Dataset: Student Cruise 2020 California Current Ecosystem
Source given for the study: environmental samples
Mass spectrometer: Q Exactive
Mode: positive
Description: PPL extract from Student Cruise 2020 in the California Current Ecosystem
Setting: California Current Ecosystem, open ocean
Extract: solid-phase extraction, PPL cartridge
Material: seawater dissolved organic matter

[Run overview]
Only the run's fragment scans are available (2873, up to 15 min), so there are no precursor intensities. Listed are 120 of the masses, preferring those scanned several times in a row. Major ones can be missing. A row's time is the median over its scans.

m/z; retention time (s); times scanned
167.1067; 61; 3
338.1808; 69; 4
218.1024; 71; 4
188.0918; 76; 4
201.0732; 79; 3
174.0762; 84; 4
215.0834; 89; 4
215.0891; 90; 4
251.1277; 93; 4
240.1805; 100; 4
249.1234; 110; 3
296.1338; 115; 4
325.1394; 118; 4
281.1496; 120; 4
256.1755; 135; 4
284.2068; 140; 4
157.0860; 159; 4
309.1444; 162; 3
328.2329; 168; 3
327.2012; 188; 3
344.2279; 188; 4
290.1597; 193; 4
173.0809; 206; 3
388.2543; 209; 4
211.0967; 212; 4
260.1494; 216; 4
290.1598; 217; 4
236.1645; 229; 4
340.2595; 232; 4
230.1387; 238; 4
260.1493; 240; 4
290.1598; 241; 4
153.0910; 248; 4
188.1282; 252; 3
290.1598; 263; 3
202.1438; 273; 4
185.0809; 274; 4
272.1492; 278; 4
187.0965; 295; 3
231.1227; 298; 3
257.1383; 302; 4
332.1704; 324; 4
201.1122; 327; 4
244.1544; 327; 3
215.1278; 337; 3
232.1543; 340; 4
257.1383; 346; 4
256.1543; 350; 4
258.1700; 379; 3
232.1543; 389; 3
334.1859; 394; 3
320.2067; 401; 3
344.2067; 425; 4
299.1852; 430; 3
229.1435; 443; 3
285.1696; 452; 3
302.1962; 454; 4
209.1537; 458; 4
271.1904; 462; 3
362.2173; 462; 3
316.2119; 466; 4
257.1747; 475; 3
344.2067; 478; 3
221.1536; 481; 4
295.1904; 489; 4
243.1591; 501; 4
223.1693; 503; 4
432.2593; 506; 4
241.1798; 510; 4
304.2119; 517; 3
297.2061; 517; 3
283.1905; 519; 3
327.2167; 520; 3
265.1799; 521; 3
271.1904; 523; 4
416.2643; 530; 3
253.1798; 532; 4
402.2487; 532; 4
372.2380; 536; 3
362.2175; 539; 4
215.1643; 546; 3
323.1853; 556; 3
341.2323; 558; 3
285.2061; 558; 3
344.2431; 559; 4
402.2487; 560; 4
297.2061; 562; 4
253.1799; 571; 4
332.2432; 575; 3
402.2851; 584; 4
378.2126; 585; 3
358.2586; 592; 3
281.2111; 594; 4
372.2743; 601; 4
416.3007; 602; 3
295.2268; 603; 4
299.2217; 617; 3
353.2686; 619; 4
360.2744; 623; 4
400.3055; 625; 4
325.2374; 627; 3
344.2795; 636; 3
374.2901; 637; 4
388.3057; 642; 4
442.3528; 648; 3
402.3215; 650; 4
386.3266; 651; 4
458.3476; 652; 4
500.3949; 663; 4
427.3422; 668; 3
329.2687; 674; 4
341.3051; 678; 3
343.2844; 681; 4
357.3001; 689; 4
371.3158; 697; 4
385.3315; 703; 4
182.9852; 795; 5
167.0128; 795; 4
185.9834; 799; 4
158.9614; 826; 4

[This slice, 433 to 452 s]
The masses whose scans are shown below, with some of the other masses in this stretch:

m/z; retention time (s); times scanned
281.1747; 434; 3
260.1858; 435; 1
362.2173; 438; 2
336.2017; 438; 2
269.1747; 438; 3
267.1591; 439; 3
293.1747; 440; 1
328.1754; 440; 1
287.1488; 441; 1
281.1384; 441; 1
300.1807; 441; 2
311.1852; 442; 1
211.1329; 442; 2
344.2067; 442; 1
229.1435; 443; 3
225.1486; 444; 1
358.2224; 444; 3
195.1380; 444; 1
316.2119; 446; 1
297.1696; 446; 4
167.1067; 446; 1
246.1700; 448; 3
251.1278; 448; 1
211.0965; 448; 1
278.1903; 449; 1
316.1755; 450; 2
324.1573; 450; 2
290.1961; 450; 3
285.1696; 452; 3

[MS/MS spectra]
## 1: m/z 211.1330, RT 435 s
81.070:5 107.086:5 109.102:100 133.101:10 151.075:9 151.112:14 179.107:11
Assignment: Composition C12H19O3+; not identified further. Confidence 0.99.
Assigned peaks:
- m/z 179.107 C11H15O2+ (CH4O lost)
- m/z 151.112 C10H15O+ (C2H4O2 lost)
- m/z 151.075 C9H11O2+ (C3H8O lost)
- m/z 109.102 C8H13+ (C4H6O3 lost)
- m/z 107.086 C8H11+ (C4H8O3 lost)
- m/z 81.070 C6H9+ (C6H10O3 lost)

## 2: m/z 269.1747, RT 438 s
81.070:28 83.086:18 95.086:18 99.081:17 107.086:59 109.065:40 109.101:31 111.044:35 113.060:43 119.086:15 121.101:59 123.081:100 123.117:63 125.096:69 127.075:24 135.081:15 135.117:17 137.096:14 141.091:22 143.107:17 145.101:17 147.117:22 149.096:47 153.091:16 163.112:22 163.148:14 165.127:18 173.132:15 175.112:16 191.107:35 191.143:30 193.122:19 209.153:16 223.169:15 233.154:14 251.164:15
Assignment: Composition C15H25O4+; not identified further. Confidence 1.00.
Assigned peaks:
- m/z 233.154 C15H21O2+ (2 H2O lost)
- m/z 223.169 C14H23O2+ (CH2O2 lost)
- m/z 209.153 C13H21O2+ (C2H4O2 lost)
- m/z 193.122 C12H17O2+ (C3H8O2 lost)
- m/z 191.143 C13H19O+ (C2H6O3 lost)
- m/z 191.107 C12H15O2+
- m/z 175.112 C12H15O+
- m/z 173.132 C13H17+
- m/z 165.127 C11H17O+ (C4H8O3 lost)
- m/z 163.148 C12H19+ (C3H6O4 lost)
- m/z 163.112 C11H15O+ (C4H10O3 lost)
- m/z 153.091 C9H13O2+ (C6H12O2 lost)
- m/z 149.096 C10H13O+ (C5H12O3 lost)
- m/z 147.117 C11H15+ (C4H10O4 lost)
- m/z 145.101 C11H13+
- m/z 143.107 C8H15O2+ (C7H10O2 lost)
- m/z 141.091 C8H13O2+ (C7H12O2 lost)
- m/z 127.075 C7H11O2+ (C8H14O2 lost)
- m/z 119.086 C9H11+ (C6H14O4 lost)
- m/z 113.060 C6H9O2+ (C9H16O2 lost)
- m/z 111.044 C6H7O2+ (C9H18O2 lost)
- m/z 109.101 C8H13+ (C7H12O4 lost)
- m/z 109.065 C7H9O+ (C8H16O3 lost)
- m/z 107.086 C8H11+ (C7H14O4 lost)
- m/z 99.081 C6H11O+ (C9H14O3 lost)
- m/z 95.086 C7H11+ (C8H14O4 lost)
- m/z 83.086 C6H11+ (C9H14O4 lost)
- m/z 81.070 C6H9+ (C9H16O4 lost)

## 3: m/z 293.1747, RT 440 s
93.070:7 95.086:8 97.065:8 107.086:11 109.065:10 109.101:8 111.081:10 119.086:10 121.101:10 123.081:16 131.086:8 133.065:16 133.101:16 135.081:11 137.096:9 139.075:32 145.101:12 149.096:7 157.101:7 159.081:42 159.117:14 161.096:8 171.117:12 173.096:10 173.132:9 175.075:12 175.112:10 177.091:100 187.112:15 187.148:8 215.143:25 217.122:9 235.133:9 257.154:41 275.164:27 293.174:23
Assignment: Composition C17H25O4+; not identified further. Confidence 0.99.
Assigned peaks:
- m/z 293.174 C17H25O4+ precursor
- m/z 257.154 C17H21O2+ (2 H2O lost)
- m/z 235.133 C14H19O3+ (C3H6O lost)
- m/z 217.122 C14H17O2+ (C3H8O2 lost)
- m/z 215.143 C15H19O+ (C2H6O3 lost)
- m/z 187.148 C14H19+ (C3H6O4 lost)
- m/z 187.112 C13H15O+ (C4H10O3 lost)
- m/z 177.091 C11H13O2+ (C6H12O2 lost)
- m/z 175.112 C12H15O+ (C5H10O3 lost)
- m/z 175.075 C11H11O2+ (C6H14O2 lost)
- m/z 173.132 C13H17+ (C4H8O4 lost)
- m/z 173.096 C12H13O+ (C5H12O3 lost)
- m/z 171.117 C13H15+ (C4H10O4 lost)
- m/z 161.096 C11H13O+ (C6H12O3 lost)
- m/z 159.117 C12H15+ (C5H10O4 lost)
- m/z 159.081 C11H11O+ (C6H14O3 lost)
- m/z 157.101 C12H13+ (C5H12O4 lost)
- m/z 149.096 C10H13O+ (C7H12O3 lost)
- m/z 145.101 C11H13+ (C6H12O4 lost)
- m/z 139.075 C8H11O2+ (C9H14O2 lost)
- m/z 133.065 C9H9O+ (C8H16O3 lost)
- m/z 131.086 C10H11+ (C7H14O4 lost)
- m/z 119.086 C9H11+ (C8H14O4 lost)
- m/z 111.081 C7H11O+ (C10H14O3 lost)
- m/z 109.101 C8H13+ (C9H12O4 lost)
- m/z 109.065 C7H9O+ (C10H16O3 lost)
- m/z 107.086 C8H11+ (C9H14O4 lost)
- m/z 97.065 C6H9O+ (C11H16O3 lost)
- m/z 95.086 C7H11+ (C10H14O4 lost)
- m/z 93.070 C7H9+

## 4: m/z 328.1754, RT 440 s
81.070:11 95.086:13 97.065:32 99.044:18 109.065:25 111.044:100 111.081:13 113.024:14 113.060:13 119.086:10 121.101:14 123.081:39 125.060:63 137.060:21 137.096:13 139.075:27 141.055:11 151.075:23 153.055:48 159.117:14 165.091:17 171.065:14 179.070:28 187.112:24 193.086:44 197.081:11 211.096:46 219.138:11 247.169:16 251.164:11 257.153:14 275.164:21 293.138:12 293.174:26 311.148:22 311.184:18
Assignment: C16H26NO6+; most likely C16H22O6 as [M+NH4]+. No structure assigned. Confidence 0.99.
Assigned peaks:
- m/z 219.138 C14H19O2+ (C2H7NO4 lost)
- m/z 211.096 C11H15O4+ (C5H11NO2 lost)
- m/z 197.081 C10H13O4+ (C6H13NO2 lost)
- m/z 193.086 C11H13O3+ (C5H13NO3 lost)
- m/z 187.112 C13H15O+
- m/z 179.070 C10H11O3+ (C6H15NO3 lost)
- m/z 171.065 C8H11O4+ (C8H15NO2 lost)
- m/z 165.091 C10H13O2+ (C6H13NO4 lost)
- m/z 159.117 C12H15+ (C4H11NO6 lost)
- m/z 153.055 C8H9O3+ (C8H17NO3 lost)
- m/z 151.075 C9H11O2+ (C7H15NO4 lost)
- m/z 141.055 C7H9O3+ (C9H17NO3 lost)
- m/z 139.075 C8H11O2+ (C8H15NO4 lost)
- m/z 137.060 C8H9O2+ (C8H17NO4 lost)
- m/z 125.060 C7H9O2+
- m/z 119.086 C9H11+
- m/z 113.060 C6H9O2+
- m/z 113.024 C5H5O3+
- m/z 111.081 C7H11O+
- m/z 111.044 C6H7O2+
- m/z 109.065 C7H9O+
- m/z 99.044 C5H7O2+
- m/z 97.065 C6H9O+
- m/z 95.086 C7H11+
- m/z 81.070 C6H9+

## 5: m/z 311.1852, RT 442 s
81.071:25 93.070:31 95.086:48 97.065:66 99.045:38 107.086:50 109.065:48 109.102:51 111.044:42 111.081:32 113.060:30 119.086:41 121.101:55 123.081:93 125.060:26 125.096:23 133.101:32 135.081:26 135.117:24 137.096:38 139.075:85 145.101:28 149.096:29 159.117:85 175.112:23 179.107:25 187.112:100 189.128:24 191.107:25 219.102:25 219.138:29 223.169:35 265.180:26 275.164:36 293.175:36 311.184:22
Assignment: Composition C17H27O5+; not identified further. Confidence 0.93.
Assigned peaks:
- m/z 311.184 C17H27O5+ precursor
- m/z 293.175 C17H25O4+ (H2O lost)
- m/z 275.164 C17H23O3+ (2 H2O lost)
- m/z 265.180 C16H25O3+ (CH2O2 lost)
- m/z 223.169 C14H23O2+ (C3H4O3 lost)
- m/z 191.107 C12H15O2+ (C5H12O3 lost)
- m/z 189.128 C13H17O+ (C4H10O4 lost)
- m/z 179.107 C11H15O2+ (C6H12O3 lost)
- m/z 175.112 C12H15O+ (C5H12O4 lost)
- m/z 159.117 C12H15+ (C5H12O5 lost)
- m/z 149.096 C10H13O+ (C7H14O4 lost)
- m/z 145.101 C11H13+ (C6H14O5 lost)
- m/z 139.075 C8H11O2+ (C9H16O3 lost)
- m/z 125.060 C7H9O2+ (C10H18O3 lost)
- m/z 119.086 C9H11+ (C8H16O5 lost)
- m/z 113.060 C6H9O2+ (C11H18O3 lost)
- m/z 111.081 C7H11O+
- m/z 111.044 C6H7O2+
- m/z 109.102 C8H13+
- m/z 109.065 C7H9O+
- m/z 107.086 C8H11+
- m/z 99.045 C5H7O2+
- m/z 97.065 C6H9O+
- m/z 95.086 C7H11+
- m/z 93.070 C7H9+
- m/z 81.071 C6H9+

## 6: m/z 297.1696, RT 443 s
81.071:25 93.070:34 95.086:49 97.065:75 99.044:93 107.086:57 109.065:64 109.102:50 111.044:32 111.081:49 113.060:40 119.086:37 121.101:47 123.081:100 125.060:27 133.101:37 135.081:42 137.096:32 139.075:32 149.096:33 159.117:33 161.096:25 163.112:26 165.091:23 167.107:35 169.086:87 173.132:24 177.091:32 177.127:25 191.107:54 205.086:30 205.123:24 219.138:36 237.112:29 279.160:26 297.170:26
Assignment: Composition C16H25O5+; not identified further. Confidence 0.97.
Assigned peaks:
- m/z 297.170 C16H25O5+ precursor
- m/z 279.160 C16H23O4+ (H2O lost)
- m/z 237.112 C13H17O4+ (C3H8O lost)
- m/z 219.138 C14H19O2+ (C2H6O3 lost)
- m/z 205.123 C13H17O2+ (C3H8O3 lost)
- m/z 191.107 C12H15O2+ (C4H10O3 lost)
- m/z 177.127 C12H17O+ (C4H8O4 lost)
- m/z 177.091 C11H13O2+ (C5H12O3 lost)
- m/z 173.132 C13H17+ (C3H8O5 lost)
- m/z 169.086 C9H13O3+ (C7H12O2 lost)
- m/z 167.107 C10H15O2+ (C6H10O3 lost)
- m/z 165.091 C10H13O2+ (C6H12O3 lost)
- m/z 163.112 C11H15O+ (C5H10O4 lost)
- m/z 161.096 C11H13O+ (C5H12O4 lost)
- m/z 159.117 C12H15+ (C4H10O5 lost)
- m/z 149.096 C10H13O+ (C6H12O4 lost)
- m/z 139.075 C8H11O2+ (C8H14O3 lost)
- m/z 125.060 C7H9O2+ (C9H16O3 lost)
- m/z 119.086 C9H11+ (C7H14O5 lost)
- m/z 113.060 C6H9O2+ (C10H16O3 lost)
- m/z 111.081 C7H11O+ (C9H14O4 lost)
- m/z 111.044 C6H7O2+ (C10H18O3 lost)
- m/z 109.102 C8H13+ (C8H12O5 lost)
- m/z 109.065 C7H9O+ (C9H16O4 lost)
- m/z 107.086 C8H11+ (C8H14O5 lost)
- m/z 99.044 C5H7O2+ (C11H18O3 lost)
- m/z 97.065 C6H9O+
- m/z 95.086 C7H11+
- m/z 93.070 C7H9+
- m/z 81.071 C6H9+

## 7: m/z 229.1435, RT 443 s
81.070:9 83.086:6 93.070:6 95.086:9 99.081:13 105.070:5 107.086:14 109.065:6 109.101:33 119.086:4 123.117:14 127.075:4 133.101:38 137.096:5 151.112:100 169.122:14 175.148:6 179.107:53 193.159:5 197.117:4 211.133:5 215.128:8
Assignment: C12H21O4+; most likely C12H20O4 as [M+H]+. No structure assigned. Confidence 0.97.
Assigned peaks:
- m/z 215.128 C11H19O4+ (CH2 lost)
- m/z 211.133 C12H19O3+ (H2O lost)
- m/z 197.117 C11H17O3+ (CH4O lost)
- m/z 179.107 C11H15O2+
- m/z 169.122 C10H17O2+ (C2H4O2 lost)
- m/z 151.112 C10H15O+ (C2H6O3 lost)
- m/z 127.075 C7H11O2+ (C5H10O2 lost)
- m/z 119.086 C9H11+
- m/z 109.101 C8H13+ (C4H8O4 lost)
- m/z 109.065 C7H9O+ (C5H12O3 lost)
- m/z 107.086 C8H11+ (C4H10O4 lost)
- m/z 105.070 C8H9+
- m/z 99.081 C6H11O+ (C6H10O3 lost)
- m/z 95.086 C7H11+ (C5H10O4 lost)
- m/z 93.070 C7H9+ (C5H12O4 lost)
- m/z 83.086 C6H11+ (C6H10O4 lost)
- m/z 81.070 C6H9+ (C6H12O4 lost)

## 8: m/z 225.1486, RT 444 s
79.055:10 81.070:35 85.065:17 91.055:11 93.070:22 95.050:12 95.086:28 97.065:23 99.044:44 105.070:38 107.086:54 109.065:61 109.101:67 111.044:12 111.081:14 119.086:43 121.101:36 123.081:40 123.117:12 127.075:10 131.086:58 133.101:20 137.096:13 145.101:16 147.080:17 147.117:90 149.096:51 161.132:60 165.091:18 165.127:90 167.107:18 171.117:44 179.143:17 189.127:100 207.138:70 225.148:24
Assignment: C13H21O3+; most likely C13H20O3 as [M+H]+. No structure assigned. Confidence 0.90.
Assigned peaks:
- m/z 225.148 C13H21O3+ precursor
- m/z 207.138 C13H19O2+ (H2O lost)
- m/z 189.127 C13H17O+ (2 H2O lost)
- m/z 179.143 C12H19O+ (CH2O2 lost)
- m/z 171.117 C13H15+ (3 H2O lost)
- m/z 167.107 C10H15O2+ (C3H6O lost)
- m/z 165.127 C11H17O+ (C2H4O2 lost)
- m/z 165.091 C10H13O2+ (C3H8O lost)
- m/z 161.132 C12H17+ (CH2O2 + H2O lost)
- m/z 149.096 C10H13O+ (C3H8O2 lost)
- m/z 147.117 C11H15+ (C2H6O3 lost)
- m/z 147.080 C10H11O+
- m/z 145.101 C11H13+
- m/z 131.086 C10H11+
- m/z 127.075 C7H11O2+ (C6H10O lost)
- m/z 119.086 C9H11+ (C4H10O3 lost)
- m/z 111.081 C7H11O+ (C6H10O2 lost)
- m/z 111.044 C6H7O2+ (C7H14O lost)
- m/z 109.101 C8H13+ (C5H8O3 lost)
- m/z 109.065 C7H9O+ (C6H12O2 lost)
- m/z 107.086 C8H11+ (C5H10O3 lost)
- m/z 105.070 C8H9+ (C5H12O3 lost)
- m/z 99.044 C5H7O2+ (C8H14O lost)
- m/z 97.065 C6H9O+ (C7H12O2 lost)
- m/z 95.086 C7H11+ (C6H10O3 lost)
- m/z 95.050 C6H7O+ (C7H14O2 lost)
- m/z 93.070 C7H9+ (C6H12O3 lost)
- m/z 91.055 C7H7+ (C6H14O3 lost)
- m/z 85.065 C5H9O+ (C8H12O2 lost)
- m/z 81.070 C6H9+ (C7H12O3 lost)
- m/z 79.055 C6H7+ (C7H14O3 lost)

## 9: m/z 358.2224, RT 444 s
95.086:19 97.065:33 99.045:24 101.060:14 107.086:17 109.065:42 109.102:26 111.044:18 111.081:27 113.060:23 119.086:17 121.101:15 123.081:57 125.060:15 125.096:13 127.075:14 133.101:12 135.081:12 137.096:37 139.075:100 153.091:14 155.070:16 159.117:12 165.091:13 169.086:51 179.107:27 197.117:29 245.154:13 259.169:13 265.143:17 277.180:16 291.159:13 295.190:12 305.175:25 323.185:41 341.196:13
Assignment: C18H32NO6+; most likely C18H28O6 as [M+NH4]+. No structure assigned. Confidence 0.98.
Assigned peaks:
- m/z 277.180 C17H25O3+
- m/z 265.143 C15H21O4+
- m/z 259.169 C17H23O2+
- m/z 245.154 C16H21O2+
- m/z 197.117 C11H17O3+ (C7H15NO3 lost)
- m/z 179.107 C11H15O2+ (C7H17NO4 lost)
- m/z 169.086 C9H13O3+ (C9H19NO3 lost)
- m/z 165.091 C10H13O2+ (C8H19NO4 lost)
- m/z 159.117 C12H15+
- m/z 155.070 C8H11O3+
- m/z 153.091 C9H13O2+
- m/z 139.075 C8H11O2+
- m/z 127.075 C7H11O2+
- m/z 125.060 C7H9O2+
- m/z 119.086 C9H11+
- m/z 113.060 C6H9O2+
- m/z 111.081 C7H11O+
- m/z 111.044 C6H7O2+
- m/z 109.102 C8H13+
- m/z 109.065 C7H9O+
- m/z 107.086 C8H11+
- m/z 101.060 C5H9O2+
- m/z 99.045 C5H7O2+
- m/z 97.065 C6H9O+
- m/z 95.086 C7H11+

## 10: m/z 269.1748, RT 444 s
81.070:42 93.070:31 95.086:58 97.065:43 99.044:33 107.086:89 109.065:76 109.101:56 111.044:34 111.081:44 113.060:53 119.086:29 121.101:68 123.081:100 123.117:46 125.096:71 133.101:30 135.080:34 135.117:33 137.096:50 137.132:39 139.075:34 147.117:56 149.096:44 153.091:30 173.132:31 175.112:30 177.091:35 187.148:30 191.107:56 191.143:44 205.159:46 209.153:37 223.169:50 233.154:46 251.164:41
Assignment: Composition C15H25O4+; not identified further. Confidence 1.00.
Assigned peaks:
- m/z 233.154 C15H21O2+ (2 H2O lost)
- m/z 223.169 C14H23O2+ (CH2O2 lost)
- m/z 209.153 C13H21O2+ (C2H4O2 lost)
- m/z 205.159 C14H21O+ (CH2O2 + H2O lost)
- m/z 191.143 C13H19O+ (C2H6O3 lost)
- m/z 191.107 C12H15O2+
- m/z 187.148 C14H19+
- m/z 175.112 C12H15O+
- m/z 173.132 C13H17+
- m/z 153.091 C9H13O2+ (C6H12O2 lost)
- m/z 149.096 C10H13O+ (C5H12O3 lost)
- m/z 147.117 C11H15+ (C4H10O4 lost)
- m/z 139.075 C8H11O2+ (C7H14O2 lost)
- m/z 137.132 C10H17+ (C5H8O4 lost)
- m/z 119.086 C9H11+ (C6H14O4 lost)
- m/z 113.060 C6H9O2+ (C9H16O2 lost)
- m/z 111.081 C7H11O+ (C8H14O3 lost)
- m/z 111.044 C6H7O2+ (C9H18O2 lost)
- m/z 109.101 C8H13+ (C7H12O4 lost)
- m/z 109.065 C7H9O+ (C8H16O3 lost)
- m/z 107.086 C8H11+ (C7H14O4 lost)
- m/z 99.044 C5H7O2+ (C10H18O2 lost)
- m/z 97.065 C6H9O+ (C9H16O3 lost)
- m/z 95.086 C7H11+ (C8H14O4 lost)
- m/z 93.070 C7H9+ (C8H16O4 lost)
- m/z 81.070 C6H9+ (C9H16O4 lost)

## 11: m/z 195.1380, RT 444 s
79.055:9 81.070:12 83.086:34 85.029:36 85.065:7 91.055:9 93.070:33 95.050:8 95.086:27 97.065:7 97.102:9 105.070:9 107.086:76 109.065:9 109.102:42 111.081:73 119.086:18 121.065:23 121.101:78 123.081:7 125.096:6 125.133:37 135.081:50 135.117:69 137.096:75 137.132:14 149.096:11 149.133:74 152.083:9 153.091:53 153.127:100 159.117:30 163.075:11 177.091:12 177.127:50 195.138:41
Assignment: Composition C12H19O2+; not identified further. Confidence 1.00.
Assigned peaks:
- m/z 195.138 C12H19O2+ precursor
- m/z 177.127 C12H17O+ (H2O lost)
- m/z 159.117 C12H15+ (2 H2O lost)
- m/z 153.127 C10H17O+ (C2H2O lost)
- m/z 153.091 C9H13O2+ (C3H6 lost)
- m/z 149.133 C11H17+ (CH2O2 lost)
- m/z 149.096 C10H13O+ (C2H6O lost)
- m/z 137.132 C10H17+ (C2H2O2 lost)
- m/z 125.133 C9H17+ (C3H2O2 lost)
- m/z 121.065 C8H9O+ (C4H10O lost)
- m/z 119.086 C9H11+ (C3H8O2 lost)
- m/z 111.081 C7H11O+ (C5H8O lost)
- m/z 109.102 C8H13+ (C4H6O2 lost)
- m/z 109.065 C7H9O+ (C5H10O lost)
- m/z 107.086 C8H11+ (C4H8O2 lost)
- m/z 105.070 C8H9+ (C4H10O2 lost)
- m/z 97.102 C7H13+ (C5H6O2 lost)
- m/z 97.065 C6H9O+ (C6H10O lost)
- m/z 95.086 C7H11+ (C5H8O2 lost)
- m/z 95.050 C6H7O+ (C6H12O lost)
- m/z 93.070 C7H9+ (C5H10O2 lost)
- m/z 91.055 C7H7+ (C5H12O2 lost)
- m/z 85.065 C5H9O+ (C7H10O lost)
- m/z 85.029 C4H5O2+ (C8H14 lost)
- m/z 83.086 C6H11+ (C6H8O2 lost)
- m/z 81.070 C6H9+ (C6H10O2 lost)
- m/z 79.055 C6H7+ (C6H12O2 lost)

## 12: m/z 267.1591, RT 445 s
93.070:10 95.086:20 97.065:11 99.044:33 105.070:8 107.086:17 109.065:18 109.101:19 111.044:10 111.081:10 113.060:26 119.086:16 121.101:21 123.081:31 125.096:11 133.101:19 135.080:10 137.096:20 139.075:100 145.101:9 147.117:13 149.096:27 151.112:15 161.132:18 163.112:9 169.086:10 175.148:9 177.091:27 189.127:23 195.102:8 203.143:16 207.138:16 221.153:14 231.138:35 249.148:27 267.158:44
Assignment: Composition C15H23O4+; not identified further. Confidence 1.00.
Assigned peaks:
- m/z 267.158 C15H23O4+ precursor
- m/z 231.138 C15H19O2+ (2 H2O lost)
- m/z 221.153 C14H21O2+ (CH2O2 lost)
- m/z 207.138 C13H19O2+ (C2H4O2 lost)
- m/z 203.143 C14H19O+ (CH2O2 + H2O lost)
- m/z 195.102 C11H15O3+ (C4H8O lost)
- m/z 189.127 C13H17O+ (C2H6O3 lost)
- m/z 177.091 C11H13O2+ (C4H10O2 lost)
- m/z 175.148 C13H19+ (C2H4O4 lost)
- m/z 169.086 C9H13O3+ (C6H10O lost)
- m/z 163.112 C11H15O+ (C4H8O3 lost)
- m/z 161.132 C12H17+ (C3H6O4 lost)
- m/z 151.112 C10H15O+ (C5H8O3 lost)
- m/z 149.096 C10H13O+ (C5H10O3 lost)
- m/z 147.117 C11H15+ (C4H8O4 lost)
- m/z 145.101 C11H13+ (C4H10O4 lost)
- m/z 139.075 C8H11O2+ (C7H12O2 lost)
- m/z 119.086 C9H11+ (C6H12O4 lost)
- m/z 113.060 C6H9O2+ (C9H14O2 lost)
- m/z 111.081 C7H11O+ (C8H12O3 lost)
- m/z 111.044 C6H7O2+ (C9H16O2 lost)
- m/z 109.101 C8H13+ (C7H10O4 lost)
- m/z 109.065 C7H9O+ (C8H14O3 lost)
- m/z 107.086 C8H11+ (C7H12O4 lost)
- m/z 105.070 C8H9+ (C7H14O4 lost)
- m/z 99.044 C5H7O2+ (C10H16O2 lost)
- m/z 97.065 C6H9O+ (C9H14O3 lost)
- m/z 95.086 C7H11+ (C8H12O4 lost)
- m/z 93.070 C7H9+ (C8H14O4 lost)

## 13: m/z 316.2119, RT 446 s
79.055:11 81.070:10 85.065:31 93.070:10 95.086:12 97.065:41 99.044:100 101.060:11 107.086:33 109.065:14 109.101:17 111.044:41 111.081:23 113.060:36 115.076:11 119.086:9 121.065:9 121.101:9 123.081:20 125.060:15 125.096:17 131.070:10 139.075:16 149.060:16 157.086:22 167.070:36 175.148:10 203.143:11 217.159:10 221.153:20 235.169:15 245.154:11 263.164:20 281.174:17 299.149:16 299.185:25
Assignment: C16H30NO5+; most likely C16H26O5 as [M+NH4]+. No structure assigned. Confidence 0.93.
Assigned peaks:
- m/z 263.164 C16H23O3+ (2 H2O + NH3 lost)
- m/z 245.154 C16H21O2+
- m/z 235.169 C15H23O2+
- m/z 221.153 C14H21O2+
- m/z 217.159 C15H21O+
- m/z 203.143 C14H19O+
- m/z 175.148 C13H19+
- m/z 167.070 C9H11O3+
- m/z 157.086 C8H13O3+ (C8H17NO2 lost)
- m/z 149.060 C9H9O2+
- m/z 139.075 C8H11O2+ (C8H19NO3 lost)
- m/z 131.070 C6H11O3+ (C10H19NO2 lost)
- m/z 125.060 C7H9O2+ (C9H21NO3 lost)
- m/z 121.065 C8H9O+
- m/z 119.086 C9H11+
- m/z 115.076 C6H11O2+
- m/z 113.060 C6H9O2+
- m/z 111.081 C7H11O+
- m/z 111.044 C6H7O2+
- m/z 109.101 C8H13+
- m/z 109.065 C7H9O+
- m/z 107.086 C8H11+
- m/z 101.060 C5H9O2+
- m/z 99.044 C5H7O2+
- m/z 97.065 C6H9O+
- m/z 95.086 C7H11+
- m/z 93.070 C7H9+
- m/z 85.065 C5H9O+
- m/z 81.070 C6H9+
- m/z 79.055 C6H7+

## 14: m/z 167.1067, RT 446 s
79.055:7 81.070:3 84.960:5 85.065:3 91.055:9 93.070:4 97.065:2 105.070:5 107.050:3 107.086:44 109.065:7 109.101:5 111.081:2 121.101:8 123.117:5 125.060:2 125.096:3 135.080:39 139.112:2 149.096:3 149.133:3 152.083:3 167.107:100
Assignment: Composition C10H15O2+; not identified further. Confidence 1.00.
Assigned peaks:
- m/z 167.107 C10H15O2+ precursor
- m/z 149.096 C10H13O+ (H2O lost)
- m/z 139.112 C9H15O+ (CO lost)
- m/z 125.060 C7H9O2+ (C3H6 lost)
- m/z 111.081 C7H11O+ (C3H4O lost)
- m/z 109.101 C8H13+ (C2H2O2 lost)
- m/z 109.065 C7H9O+ (C3H6O lost)
- m/z 107.086 C8H11+ (C2H4O2 lost)
- m/z 107.050 C7H7O+ (C3H8O lost)
- m/z 105.070 C8H9+ (C2H6O2 lost)
- m/z 97.065 C6H9O+ (C4H6O lost)
- m/z 93.070 C7H9+ (C3H6O2 lost)
- m/z 91.055 C7H7+ (C3H8O2 lost)
- m/z 85.065 C5H9O+ (C5H6O lost)
- m/z 81.070 C6H9+ (C4H6O2 lost)
- m/z 79.055 C6H7+ (C4H8O2 lost)

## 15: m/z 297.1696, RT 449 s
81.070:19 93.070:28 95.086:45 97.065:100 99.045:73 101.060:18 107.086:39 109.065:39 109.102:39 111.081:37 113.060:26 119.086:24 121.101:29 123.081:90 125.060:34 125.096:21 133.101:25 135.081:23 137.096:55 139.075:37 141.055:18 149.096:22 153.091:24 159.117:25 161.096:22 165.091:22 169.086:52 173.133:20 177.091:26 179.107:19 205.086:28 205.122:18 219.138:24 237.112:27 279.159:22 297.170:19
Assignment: Composition C16H25O5+; not identified further. Confidence 0.97.
Assigned peaks:
- m/z 297.170 C16H25O5+ precursor
- m/z 279.159 C16H23O4+ (H2O lost)
- m/z 237.112 C13H17O4+ (C3H8O lost)
- m/z 219.138 C14H19O2+ (C2H6O3 lost)
- m/z 205.122 C13H17O2+ (C3H8O3 lost)
- m/z 179.107 C11H15O2+ (C5H10O3 lost)
- m/z 177.091 C11H13O2+ (C5H12O3 lost)
- m/z 173.133 C13H17+ (C3H8O5 lost)
- m/z 169.086 C9H13O3+ (C7H12O2 lost)
- m/z 165.091 C10H13O2+ (C6H12O3 lost)
- m/z 161.096 C11H13O+ (C5H12O4 lost)
- m/z 159.117 C12H15+ (C4H10O5 lost)
- m/z 153.091 C9H13O2+ (C7H12O3 lost)
- m/z 149.096 C10H13O+ (C6H12O4 lost)
- m/z 141.055 C7H9O3+ (C9H16O2 lost)
- m/z 139.075 C8H11O2+ (C8H14O3 lost)
- m/z 125.060 C7H9O2+ (C9H16O3 lost)
- m/z 119.086 C9H11+ (C7H14O5 lost)
- m/z 113.060 C6H9O2+ (C10H16O3 lost)
- m/z 111.081 C7H11O+ (C9H14O4 lost)
- m/z 109.102 C8H13+ (C8H12O5 lost)
- m/z 109.065 C7H9O+ (C9H16O4 lost)
- m/z 107.086 C8H11+ (C8H14O5 lost)
- m/z 101.060 C5H9O2+ (C11H16O3 lost)
- m/z 99.045 C5H7O2+ (C11H18O3 lost)
- m/z 97.065 C6H9O+
- m/z 95.086 C7H11+
- m/z 93.070 C7H9+
- m/z 81.070 C6H9+

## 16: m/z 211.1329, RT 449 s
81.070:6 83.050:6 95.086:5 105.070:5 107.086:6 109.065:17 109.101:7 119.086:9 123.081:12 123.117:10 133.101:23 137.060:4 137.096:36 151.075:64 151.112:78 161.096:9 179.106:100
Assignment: Composition C12H19O3+; not identified further. Confidence 1.00.
Assigned peaks:
- m/z 179.106 C11H15O2+ (CH4O lost)
- m/z 161.096 C11H13O+
- m/z 151.112 C10H15O+ (C2H4O2 lost)
- m/z 151.075 C9H11O2+ (C3H8O lost)
- m/z 137.060 C8H9O2+ (C4H10O lost)
- m/z 119.086 C9H11+ (C3H8O3 lost)
- m/z 109.101 C8H13+ (C4H6O3 lost)
- m/z 109.065 C7H9O+ (C5H10O2 lost)
- m/z 107.086 C8H11+ (C4H8O3 lost)
- m/z 105.070 C8H9+ (C4H10O3 lost)
- m/z 95.086 C7H11+ (C5H8O3 lost)
- m/z 83.050 C5H7O+ (C7H12O2 lost)
- m/z 81.070 C6H9+ (C6H10O3 lost)

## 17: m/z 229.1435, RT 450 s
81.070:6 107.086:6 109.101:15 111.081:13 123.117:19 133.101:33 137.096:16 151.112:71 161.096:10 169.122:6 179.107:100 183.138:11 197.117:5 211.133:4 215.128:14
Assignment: C12H21O4+; most likely C12H20O4 as [M+H]+. No structure assigned. Confidence 0.98.
Assigned peaks:
- m/z 215.128 C11H19O4+ (CH2 lost)
- m/z 211.133 C12H19O3+ (H2O lost)
- m/z 197.117 C11H17O3+ (CH4O lost)
- m/z 183.138 C11H19O2+ (CH2O2 lost)
- m/z 179.107 C11H15O2+
- m/z 169.122 C10H17O2+ (C2H4O2 lost)
- m/z 161.096 C11H13O+
- m/z 151.112 C10H15O+ (C2H6O3 lost)
- m/z 111.081 C7H11O+ (C5H10O3 lost)
- m/z 109.101 C8H13+ (C4H8O4 lost)
- m/z 107.086 C8H11+ (C4H10O4 lost)
- m/z 81.070 C6H9+ (C6H12O4 lost)

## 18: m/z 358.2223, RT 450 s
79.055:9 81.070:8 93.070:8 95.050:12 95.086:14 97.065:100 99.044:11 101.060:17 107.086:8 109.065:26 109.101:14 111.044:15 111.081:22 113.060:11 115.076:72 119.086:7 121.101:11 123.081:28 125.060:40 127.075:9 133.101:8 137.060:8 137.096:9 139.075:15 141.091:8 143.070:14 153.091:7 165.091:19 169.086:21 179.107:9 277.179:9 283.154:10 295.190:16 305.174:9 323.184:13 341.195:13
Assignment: Composition C18H32NO6+; not identified further. Confidence 1.00.
Assigned peaks:
- m/z 179.107 C11H15O2+ (C7H17NO4 lost)
- m/z 169.086 C9H13O3+ (C9H19NO3 lost)
- m/z 165.091 C10H13O2+ (C8H19NO4 lost)
- m/z 153.091 C9H13O2+
- m/z 143.070 C7H11O3+
- m/z 141.091 C8H13O2+
- m/z 139.075 C8H11O2+
- m/z 137.060 C8H9O2+
- m/z 127.075 C7H11O2+
- m/z 125.060 C7H9O2+
- m/z 119.086 C9H11+
- m/z 115.076 C6H11O2+
- m/z 113.060 C6H9O2+
- m/z 111.081 C7H11O+
- m/z 111.044 C6H7O2+
- m/z 109.101 C8H13+
- m/z 109.065 C7H9O+
- m/z 107.086 C8H11+
- m/z 101.060 C5H9O2+
- m/z 99.044 C5H7O2+
- m/z 97.065 C6H9O+
- m/z 95.086 C7H11+
- m/z 95.050 C6H7O+
- m/z 93.070 C7H9+
- m/z 81.070 C6H9+
- m/z 79.055 C6H7+

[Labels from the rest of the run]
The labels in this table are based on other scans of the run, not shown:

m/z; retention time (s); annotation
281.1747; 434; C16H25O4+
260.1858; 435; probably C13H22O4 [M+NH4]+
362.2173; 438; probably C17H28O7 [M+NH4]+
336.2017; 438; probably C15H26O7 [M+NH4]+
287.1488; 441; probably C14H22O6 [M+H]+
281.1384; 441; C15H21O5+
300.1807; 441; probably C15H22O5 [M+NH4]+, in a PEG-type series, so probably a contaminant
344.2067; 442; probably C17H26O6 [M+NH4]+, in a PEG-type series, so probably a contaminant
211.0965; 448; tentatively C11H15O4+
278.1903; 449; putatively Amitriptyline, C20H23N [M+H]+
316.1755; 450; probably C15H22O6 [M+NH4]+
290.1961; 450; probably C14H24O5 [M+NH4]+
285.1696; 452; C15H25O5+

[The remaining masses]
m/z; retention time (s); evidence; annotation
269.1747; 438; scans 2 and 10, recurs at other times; C15H25O4+ (perhaps background, or a peak's tail)
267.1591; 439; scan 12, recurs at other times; C15H23O4+ (perhaps background, or a peak's tail)
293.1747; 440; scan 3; C17H25O4+
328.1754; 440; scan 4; probably C16H22O6 [M+NH4]+
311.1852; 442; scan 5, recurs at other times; C17H27O5+ (perhaps background, or a peak's tail)
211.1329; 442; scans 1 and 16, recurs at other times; C12H19O3+ (perhaps background, or a peak's tail)
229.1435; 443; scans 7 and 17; probably C12H20O4 [M+H]+
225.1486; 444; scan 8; probably C13H20O3 [M+H]+
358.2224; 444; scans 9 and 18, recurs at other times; probably C18H28O6 [M+NH4]+ (perhaps background, or a peak's tail)
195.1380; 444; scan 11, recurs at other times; C12H19O2+ (perhaps background, or a peak's tail)
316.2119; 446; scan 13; probably C16H26O5 [M+NH4]+, in a PEG-type series, so probably a contaminant
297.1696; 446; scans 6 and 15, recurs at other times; C16H25O5+ (perhaps background, or a peak's tail)
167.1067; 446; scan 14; C10H15O2+
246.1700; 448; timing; probably [M+NH4]+ of the molecule that gives 229.1435 (C12H20O4)
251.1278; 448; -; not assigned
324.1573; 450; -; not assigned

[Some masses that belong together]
- At 443 s, 2 masses probably come from one molecule, C12H20O4: 229.1435 [M+H]+ and 246.1700 [M+NH4]+.